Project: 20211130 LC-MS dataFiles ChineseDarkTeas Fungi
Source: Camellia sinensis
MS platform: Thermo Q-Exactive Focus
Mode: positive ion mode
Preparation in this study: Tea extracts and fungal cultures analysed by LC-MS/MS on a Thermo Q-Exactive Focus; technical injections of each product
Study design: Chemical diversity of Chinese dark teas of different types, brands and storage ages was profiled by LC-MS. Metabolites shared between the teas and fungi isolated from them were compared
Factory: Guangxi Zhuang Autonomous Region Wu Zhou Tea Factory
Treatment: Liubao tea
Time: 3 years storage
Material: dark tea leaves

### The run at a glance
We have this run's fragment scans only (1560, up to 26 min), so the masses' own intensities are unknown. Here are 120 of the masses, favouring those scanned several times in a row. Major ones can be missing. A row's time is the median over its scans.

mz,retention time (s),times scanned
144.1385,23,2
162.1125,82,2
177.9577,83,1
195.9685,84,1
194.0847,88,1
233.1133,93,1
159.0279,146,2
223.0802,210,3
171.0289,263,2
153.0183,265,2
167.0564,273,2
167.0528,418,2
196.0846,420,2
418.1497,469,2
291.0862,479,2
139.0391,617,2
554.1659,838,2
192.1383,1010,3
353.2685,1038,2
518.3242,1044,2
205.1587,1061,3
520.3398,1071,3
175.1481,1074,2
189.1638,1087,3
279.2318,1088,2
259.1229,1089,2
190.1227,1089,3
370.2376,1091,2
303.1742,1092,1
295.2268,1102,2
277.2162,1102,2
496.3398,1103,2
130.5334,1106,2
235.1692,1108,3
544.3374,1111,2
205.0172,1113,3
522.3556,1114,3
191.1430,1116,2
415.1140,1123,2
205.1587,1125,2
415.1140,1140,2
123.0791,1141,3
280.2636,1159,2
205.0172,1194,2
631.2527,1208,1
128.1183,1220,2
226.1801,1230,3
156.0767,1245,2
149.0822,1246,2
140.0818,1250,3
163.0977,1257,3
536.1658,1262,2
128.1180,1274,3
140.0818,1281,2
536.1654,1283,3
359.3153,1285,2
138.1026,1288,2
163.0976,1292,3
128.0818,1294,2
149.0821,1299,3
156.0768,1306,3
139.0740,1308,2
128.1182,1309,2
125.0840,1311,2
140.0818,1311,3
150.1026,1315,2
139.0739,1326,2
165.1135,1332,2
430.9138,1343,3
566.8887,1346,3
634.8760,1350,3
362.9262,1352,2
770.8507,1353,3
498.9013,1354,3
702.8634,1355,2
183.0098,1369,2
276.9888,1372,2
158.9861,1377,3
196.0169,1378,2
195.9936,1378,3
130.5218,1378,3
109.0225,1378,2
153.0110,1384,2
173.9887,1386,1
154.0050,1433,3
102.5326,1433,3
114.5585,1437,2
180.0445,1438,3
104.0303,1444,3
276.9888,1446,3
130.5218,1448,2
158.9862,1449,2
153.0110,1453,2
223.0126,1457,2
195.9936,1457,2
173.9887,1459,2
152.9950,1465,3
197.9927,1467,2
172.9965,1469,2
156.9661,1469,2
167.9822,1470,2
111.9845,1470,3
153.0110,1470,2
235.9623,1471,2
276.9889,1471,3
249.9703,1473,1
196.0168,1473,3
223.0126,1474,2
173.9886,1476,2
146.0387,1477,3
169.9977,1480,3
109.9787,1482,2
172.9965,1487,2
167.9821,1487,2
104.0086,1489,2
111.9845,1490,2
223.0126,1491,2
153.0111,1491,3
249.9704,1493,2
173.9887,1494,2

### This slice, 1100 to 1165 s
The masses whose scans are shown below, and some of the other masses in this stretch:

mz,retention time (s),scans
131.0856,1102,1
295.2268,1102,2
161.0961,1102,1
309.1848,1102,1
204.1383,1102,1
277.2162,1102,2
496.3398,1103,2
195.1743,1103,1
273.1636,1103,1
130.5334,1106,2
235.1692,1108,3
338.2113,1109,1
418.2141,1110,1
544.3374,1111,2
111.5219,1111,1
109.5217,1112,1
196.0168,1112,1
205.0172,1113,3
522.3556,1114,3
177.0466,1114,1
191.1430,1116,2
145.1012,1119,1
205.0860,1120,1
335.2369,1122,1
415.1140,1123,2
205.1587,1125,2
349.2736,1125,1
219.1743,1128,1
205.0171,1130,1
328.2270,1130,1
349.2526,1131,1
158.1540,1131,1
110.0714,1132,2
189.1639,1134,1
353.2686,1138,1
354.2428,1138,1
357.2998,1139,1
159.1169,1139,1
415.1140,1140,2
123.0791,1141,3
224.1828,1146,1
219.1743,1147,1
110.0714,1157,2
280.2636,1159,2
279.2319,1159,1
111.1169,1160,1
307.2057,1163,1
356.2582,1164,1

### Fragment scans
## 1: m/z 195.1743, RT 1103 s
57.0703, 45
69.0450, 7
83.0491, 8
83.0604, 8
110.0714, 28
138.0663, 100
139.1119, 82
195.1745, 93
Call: Likely formula C13H22O ([M+H]+, ion C13H23O+).

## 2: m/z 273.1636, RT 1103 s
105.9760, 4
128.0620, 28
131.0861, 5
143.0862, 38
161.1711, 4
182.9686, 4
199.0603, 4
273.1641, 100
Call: Tentative composition C21H21+. Estimated probability 0.50.
Peak formulas, by exact mass:
m/z 128.0620 C10H8+•
m/z 131.0861 C10H11+
m/z 143.0862 C11H11+
m/z 273.1641 precursor

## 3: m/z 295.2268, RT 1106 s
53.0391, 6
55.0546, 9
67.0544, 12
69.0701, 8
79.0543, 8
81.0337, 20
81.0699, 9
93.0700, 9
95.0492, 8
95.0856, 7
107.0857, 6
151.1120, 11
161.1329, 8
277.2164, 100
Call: A weak lead: FA 18:3;O, C18H30O3, [M+H]+. Estimated probability 0.54.
Peak formulas, by exact mass:
m/z 53.0391 C4H5+
m/z 55.0546 C4H7+
m/z 67.0544 C5H7+
m/z 69.0701 C5H9+
m/z 79.0543 C6H7+
m/z 81.0337 C5H5O+
m/z 81.0699 C6H9+
m/z 93.0700 C7H9+
m/z 95.0492 C6H7O+
m/z 95.0856 C7H11+
m/z 107.0857 C8H11+
m/z 151.1120 C10H15O+
m/z 161.1329 C12H17+
m/z 277.2164 C18H29O2+

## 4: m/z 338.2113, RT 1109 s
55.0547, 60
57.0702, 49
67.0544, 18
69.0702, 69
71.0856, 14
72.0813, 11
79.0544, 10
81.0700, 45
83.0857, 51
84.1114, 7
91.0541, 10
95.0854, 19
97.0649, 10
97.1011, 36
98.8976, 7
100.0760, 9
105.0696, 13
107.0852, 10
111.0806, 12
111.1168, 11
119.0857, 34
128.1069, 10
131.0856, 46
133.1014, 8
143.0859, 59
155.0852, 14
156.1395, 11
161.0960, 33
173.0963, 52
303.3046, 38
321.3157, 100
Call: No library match. No confident formula. Low-mass fragments fit 161.0960 C11H13O+, 143.0859 C11H11+, 133.1014 C10H13+, 131.0856 C10H11+, 128.1069 C7H14NO+, 119.0857 C9H11+, 111.1168 C8H15+, 111.0806 C7H11O+, 105.0696 C8H9+, 100.0760 C5H10NO+, 97.1011 C7H13+, 97.0649 C6H9O+, 95.0854 C7H11+, 91.0541 C7H7+, 83.0857 C6H11+, 81.0700 C6H9+, 79.0544 C6H7+, 72.0813 C4H10N+, 71.0856 C5H11+, 69.0702 C5H9+, 67.0544 C5H7+, 57.0702 C4H9+, 55.0547 C4H7+.

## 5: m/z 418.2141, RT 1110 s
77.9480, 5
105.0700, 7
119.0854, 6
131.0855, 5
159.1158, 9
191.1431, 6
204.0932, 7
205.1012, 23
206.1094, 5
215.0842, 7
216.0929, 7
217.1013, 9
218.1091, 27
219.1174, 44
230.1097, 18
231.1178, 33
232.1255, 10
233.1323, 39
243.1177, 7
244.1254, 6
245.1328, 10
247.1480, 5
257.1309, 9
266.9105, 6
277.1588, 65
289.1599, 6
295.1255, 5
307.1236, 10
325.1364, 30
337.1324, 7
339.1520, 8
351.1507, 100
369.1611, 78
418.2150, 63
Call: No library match. Candidate ion formulas, none certain: C23H33NO4P+, score 0.33. Low-mass fragments fit 119.0854 C9H11+, 105.0700 C8H9+.

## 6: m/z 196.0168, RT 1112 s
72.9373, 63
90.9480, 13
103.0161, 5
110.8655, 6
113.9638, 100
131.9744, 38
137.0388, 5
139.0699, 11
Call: Likely inorganic or metal-containing ion. Estimated probability 0.80.

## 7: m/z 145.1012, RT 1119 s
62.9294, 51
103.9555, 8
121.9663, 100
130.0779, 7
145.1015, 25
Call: Tentative composition C11H13+. May be an in-source fragment. Some main peaks are unassigned, so the spectrum may be mixed.

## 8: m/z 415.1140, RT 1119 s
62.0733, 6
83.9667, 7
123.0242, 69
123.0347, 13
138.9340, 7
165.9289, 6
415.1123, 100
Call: Likely formula C26H16F2O3 ([M+H]+, ion C26H17F2O3+). A better scan would help confirm this. Estimated probability 0.76.
Peak formulas, by exact mass:
m/z 123.0242 C7H4FO+
m/z 415.1123 precursor
Chance of each structure for C26H16F2O3 [M+H]+:
O=C(c1ccc(F)cc1)c1ccc(Oc2ccc(C(=O)c3ccc(F)cc3)cc2)cc1: 35%
O=C(c1ccc(Oc2ccc(C(=O)c3cccc(F)c3)cc2)cc1)c1cccc(F)c1: 4%
none of these: 61%

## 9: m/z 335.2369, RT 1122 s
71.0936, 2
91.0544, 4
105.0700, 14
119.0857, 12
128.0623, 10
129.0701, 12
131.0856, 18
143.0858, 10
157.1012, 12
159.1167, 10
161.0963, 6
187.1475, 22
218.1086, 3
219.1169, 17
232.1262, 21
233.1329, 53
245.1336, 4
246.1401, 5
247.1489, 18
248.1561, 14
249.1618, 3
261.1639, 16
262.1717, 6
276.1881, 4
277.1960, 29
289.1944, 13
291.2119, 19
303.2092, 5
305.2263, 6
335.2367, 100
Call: Tentative composition C24H31O+. A better scan would help confirm this. Estimated probability 0.78.
Peak formulas, by exact mass:
m/z 91.0544 C7H7+
m/z 105.0700 C8H9+
m/z 119.0857 C9H11+
m/z 128.0623 C10H8+•
m/z 129.0701 C10H9+
m/z 131.0856 C10H11+
m/z 143.0858 C11H11+
m/z 157.1012 C12H13+
m/z 159.1167 C12H15+
m/z 161.0963 C11H13O+
m/z 187.1475 C14H19+
m/z 219.1169 C17H15+
m/z 233.1329 C18H17+
m/z 247.1489 C19H19+
m/z 248.1561 C19H20+•
m/z 261.1639 C20H21+
m/z 262.1717 C20H22+•
m/z 277.1960 C21H25+
m/z 291.2119 C22H27+
m/z 305.2263 C23H29+
m/z 335.2367 precursor

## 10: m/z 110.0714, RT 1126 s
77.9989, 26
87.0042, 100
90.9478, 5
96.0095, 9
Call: Tentative composition C5H8N3+. A better scan would help confirm this. Some main peaks are unassigned, so the spectrum may be mixed.

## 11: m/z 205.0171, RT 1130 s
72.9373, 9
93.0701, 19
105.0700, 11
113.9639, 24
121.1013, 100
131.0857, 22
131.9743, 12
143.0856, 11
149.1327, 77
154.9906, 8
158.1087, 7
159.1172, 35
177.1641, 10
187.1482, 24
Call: Likely inorganic or metal-containing ion. A better scan would help confirm this. Estimated probability 0.78.

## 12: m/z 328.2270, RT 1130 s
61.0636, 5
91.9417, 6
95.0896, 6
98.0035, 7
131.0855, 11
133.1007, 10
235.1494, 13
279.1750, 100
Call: Likely formula C21H26O2 ([M+NH4]+, ion C21H30NO2+). Estimated probability 0.80.
Peak formulas, by exact mass:
m/z 131.0855 C10H11+
m/z 133.1007 C10H13+
m/z 235.1494 C18H19+
m/z 279.1750 C20H23O+

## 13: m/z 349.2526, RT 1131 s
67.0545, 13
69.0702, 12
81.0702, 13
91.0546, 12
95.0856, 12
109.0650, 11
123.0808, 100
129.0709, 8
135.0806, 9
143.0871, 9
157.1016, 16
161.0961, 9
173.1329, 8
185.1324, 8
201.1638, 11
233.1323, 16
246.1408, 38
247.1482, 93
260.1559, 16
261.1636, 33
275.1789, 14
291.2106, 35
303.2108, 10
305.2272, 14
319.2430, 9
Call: Composition C25H33O+; not identified further. A better scan would help confirm this. Estimated probability 0.93.
Peak formulas, by exact mass:
m/z 67.0545 C5H7+
m/z 69.0702 C5H9+
m/z 81.0702 C6H9+
m/z 91.0546 C7H7+
m/z 95.0856 C7H11+
m/z 109.0650 C7H9O+
m/z 123.0808 C8H11O+
m/z 129.0709 C10H9+
m/z 135.0806 C9H11O+
m/z 157.1016 C12H13+
m/z 161.0961 C11H13O+
m/z 173.1329 C13H17+
m/z 185.1324 C14H17+
m/z 201.1638 C15H21+
m/z 233.1323 C18H17+
m/z 246.1408 C19H18+•
m/z 247.1482 C19H19+
m/z 260.1559 C20H20+•
m/z 261.1636 C20H21+
m/z 275.1789 C21H23+
m/z 291.2106 C22H27+
m/z 303.2108 C23H27+
m/z 305.2272 C23H29+
m/z 319.2430 C24H31+

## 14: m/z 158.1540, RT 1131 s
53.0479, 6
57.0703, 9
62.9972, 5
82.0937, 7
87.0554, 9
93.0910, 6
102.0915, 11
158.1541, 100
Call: Likely formula C9H19NO ([M+H]+, ion C9H20NO+).

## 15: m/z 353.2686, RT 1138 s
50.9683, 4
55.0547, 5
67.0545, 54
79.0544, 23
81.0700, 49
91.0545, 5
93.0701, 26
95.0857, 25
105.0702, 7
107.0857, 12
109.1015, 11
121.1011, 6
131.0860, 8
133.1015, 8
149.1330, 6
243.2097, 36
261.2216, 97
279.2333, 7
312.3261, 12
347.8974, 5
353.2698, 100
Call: Probably MG 18:3, C21H36O4, as [M+H]+. Estimated probability 0.89.
Peak formulas, by exact mass:
m/z 55.0547 C4H7+
m/z 67.0545 C5H7+
m/z 79.0544 C6H7+
m/z 81.0700 C6H9+
m/z 91.0545 C7H7+
m/z 93.0701 C7H9+
m/z 95.0857 C7H11+
m/z 105.0702 C8H9+
m/z 107.0857 C8H11+
m/z 109.1015 C8H13+
m/z 121.1011 C9H13+
m/z 131.0860 C10H11+
m/z 133.1015 C10H13+
m/z 149.1330 C11H17+
m/z 261.2216 C18H29O+
m/z 353.2698 precursor

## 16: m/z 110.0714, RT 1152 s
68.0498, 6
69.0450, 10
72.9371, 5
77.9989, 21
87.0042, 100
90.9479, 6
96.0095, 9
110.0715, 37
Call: Likely formula C5H7N3 ([M+H]+, ion C5H8N3+). Some main peaks are unassigned, so the spectrum may be mixed.

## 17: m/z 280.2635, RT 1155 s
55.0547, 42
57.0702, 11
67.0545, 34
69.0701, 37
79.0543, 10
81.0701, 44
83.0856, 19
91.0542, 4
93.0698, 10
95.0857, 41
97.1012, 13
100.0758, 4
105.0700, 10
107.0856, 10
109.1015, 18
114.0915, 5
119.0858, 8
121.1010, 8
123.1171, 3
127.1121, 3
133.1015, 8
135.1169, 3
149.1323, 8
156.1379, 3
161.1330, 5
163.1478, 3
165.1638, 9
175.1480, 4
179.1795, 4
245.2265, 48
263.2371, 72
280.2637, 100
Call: A weak lead: FA 18:1;O amide, C18H35NO2, [M+H-H2O]+. Estimated probability 0.83.
Peak formulas, by exact mass:
m/z 55.0547 C4H7+
m/z 57.0702 C4H9+
m/z 67.0545 C5H7+
m/z 69.0701 C5H9+
m/z 79.0543 C6H7+
m/z 81.0701 C6H9+
m/z 83.0856 C6H11+
m/z 91.0542 C7H7+
m/z 93.0698 C7H9+
m/z 95.0857 C7H11+
m/z 97.1012 C7H13+
m/z 100.0758 C5H10NO+
m/z 105.0700 C8H9+
m/z 107.0856 C8H11+
m/z 109.1015 C8H13+
m/z 114.0915 C6H12NO+
m/z 119.0858 C9H11+
m/z 121.1010 C9H13+
m/z 123.1171 C9H15+
m/z 127.1121 C8H15O+
m/z 133.1015 C10H13+
m/z 135.1169 C10H15+
m/z 149.1323 C11H17+
m/z 156.1379 C9H18NO+
m/z 163.1478 C12H19+
m/z 165.1638 C12H21+
m/z 179.1795 C13H23+
m/z 245.2265 C18H29+
m/z 263.2371 C18H31O+
m/z 280.2637 precursor

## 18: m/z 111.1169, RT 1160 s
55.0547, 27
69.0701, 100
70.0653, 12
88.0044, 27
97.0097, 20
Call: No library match. No confident formula. Neutral losses: C3H6 to 69.0701, C4H8 to 55.0547. Low-mass fragments fit 69.0701 C5H9+, 55.0547 C4H7+.

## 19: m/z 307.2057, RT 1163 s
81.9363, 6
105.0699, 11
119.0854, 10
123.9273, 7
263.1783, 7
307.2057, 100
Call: Composition C22H27O+; not identified further. A better scan would help confirm this. Estimated probability 0.97.
Peak formulas, by exact mass:
m/z 105.0699 C8H9+
m/z 119.0854 C9H11+
m/z 307.2057 precursor

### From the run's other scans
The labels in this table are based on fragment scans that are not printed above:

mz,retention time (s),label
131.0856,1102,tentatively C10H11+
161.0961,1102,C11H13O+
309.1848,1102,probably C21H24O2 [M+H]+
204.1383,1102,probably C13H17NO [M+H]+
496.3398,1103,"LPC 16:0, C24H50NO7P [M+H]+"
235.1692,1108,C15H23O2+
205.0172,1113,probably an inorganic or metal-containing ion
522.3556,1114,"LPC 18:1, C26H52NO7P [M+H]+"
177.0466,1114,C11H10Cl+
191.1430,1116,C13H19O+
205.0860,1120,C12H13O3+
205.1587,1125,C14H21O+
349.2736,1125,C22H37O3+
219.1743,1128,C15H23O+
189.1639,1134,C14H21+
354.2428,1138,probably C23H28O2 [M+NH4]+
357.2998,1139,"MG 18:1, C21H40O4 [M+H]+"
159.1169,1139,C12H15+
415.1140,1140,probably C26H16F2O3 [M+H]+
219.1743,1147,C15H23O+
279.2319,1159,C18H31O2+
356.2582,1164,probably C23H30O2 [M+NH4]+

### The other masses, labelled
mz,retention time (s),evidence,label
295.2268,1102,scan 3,"tentatively FA 18:3;O, C18H30O3 [M+H]+"
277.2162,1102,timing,probably [M+H-H2O]+ of the molecule that gives 295.2268 (tentatively FA 18:3;O)
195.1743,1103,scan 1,probably C13H22O [M+H]+
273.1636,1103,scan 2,tentatively C21H21+
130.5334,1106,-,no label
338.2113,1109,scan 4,no label
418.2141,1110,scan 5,no label
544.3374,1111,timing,probably [M+Na]+ of the molecule that gives 522.3556 (LPC 18:1)
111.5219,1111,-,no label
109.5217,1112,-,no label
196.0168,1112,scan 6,probably an inorganic or metal-containing ion
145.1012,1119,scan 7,tentatively C11H13+ (the spectrum may be mixed)
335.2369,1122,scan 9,tentatively C24H31O+
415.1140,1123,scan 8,probably C26H16F2O3 [M+H]+
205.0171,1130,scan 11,probably an inorganic or metal-containing ion
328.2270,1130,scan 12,probably C21H26O2 [M+NH4]+
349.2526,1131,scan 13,probably C25H33O+
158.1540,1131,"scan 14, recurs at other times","probably C9H19NO [M+H]+ (perhaps background, or a peak's tail)"
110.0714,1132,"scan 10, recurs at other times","tentatively C5H8N3+ (the spectrum may be mixed) (perhaps background, or a peak's tail)"
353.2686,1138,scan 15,"likely MG 18:3, C21H36O4 [M+H]+"
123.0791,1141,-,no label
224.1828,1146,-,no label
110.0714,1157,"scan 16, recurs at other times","probably C5H7N3 [M+H]+ (the spectrum may be mixed) (perhaps background, or a peak's tail)"
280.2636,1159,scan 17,"tentatively FA 18:1;O amide, C18H35NO2 [M+H-H2O]+"
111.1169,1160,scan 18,no label
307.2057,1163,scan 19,probably C22H27O+

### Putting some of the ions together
- At 1102 s, 2 masses probably come from one molecule, tentatively FA 18:3;O (C18H30O3): 295.2268 [M+H]+ and 277.2162 [M+H-H2O]+.
- At 1114 s, 2 masses probably come from one molecule, LPC 18:1 (C26H52NO7P): 522.3556 [M+H]+ and 544.3374 [M+Na]+.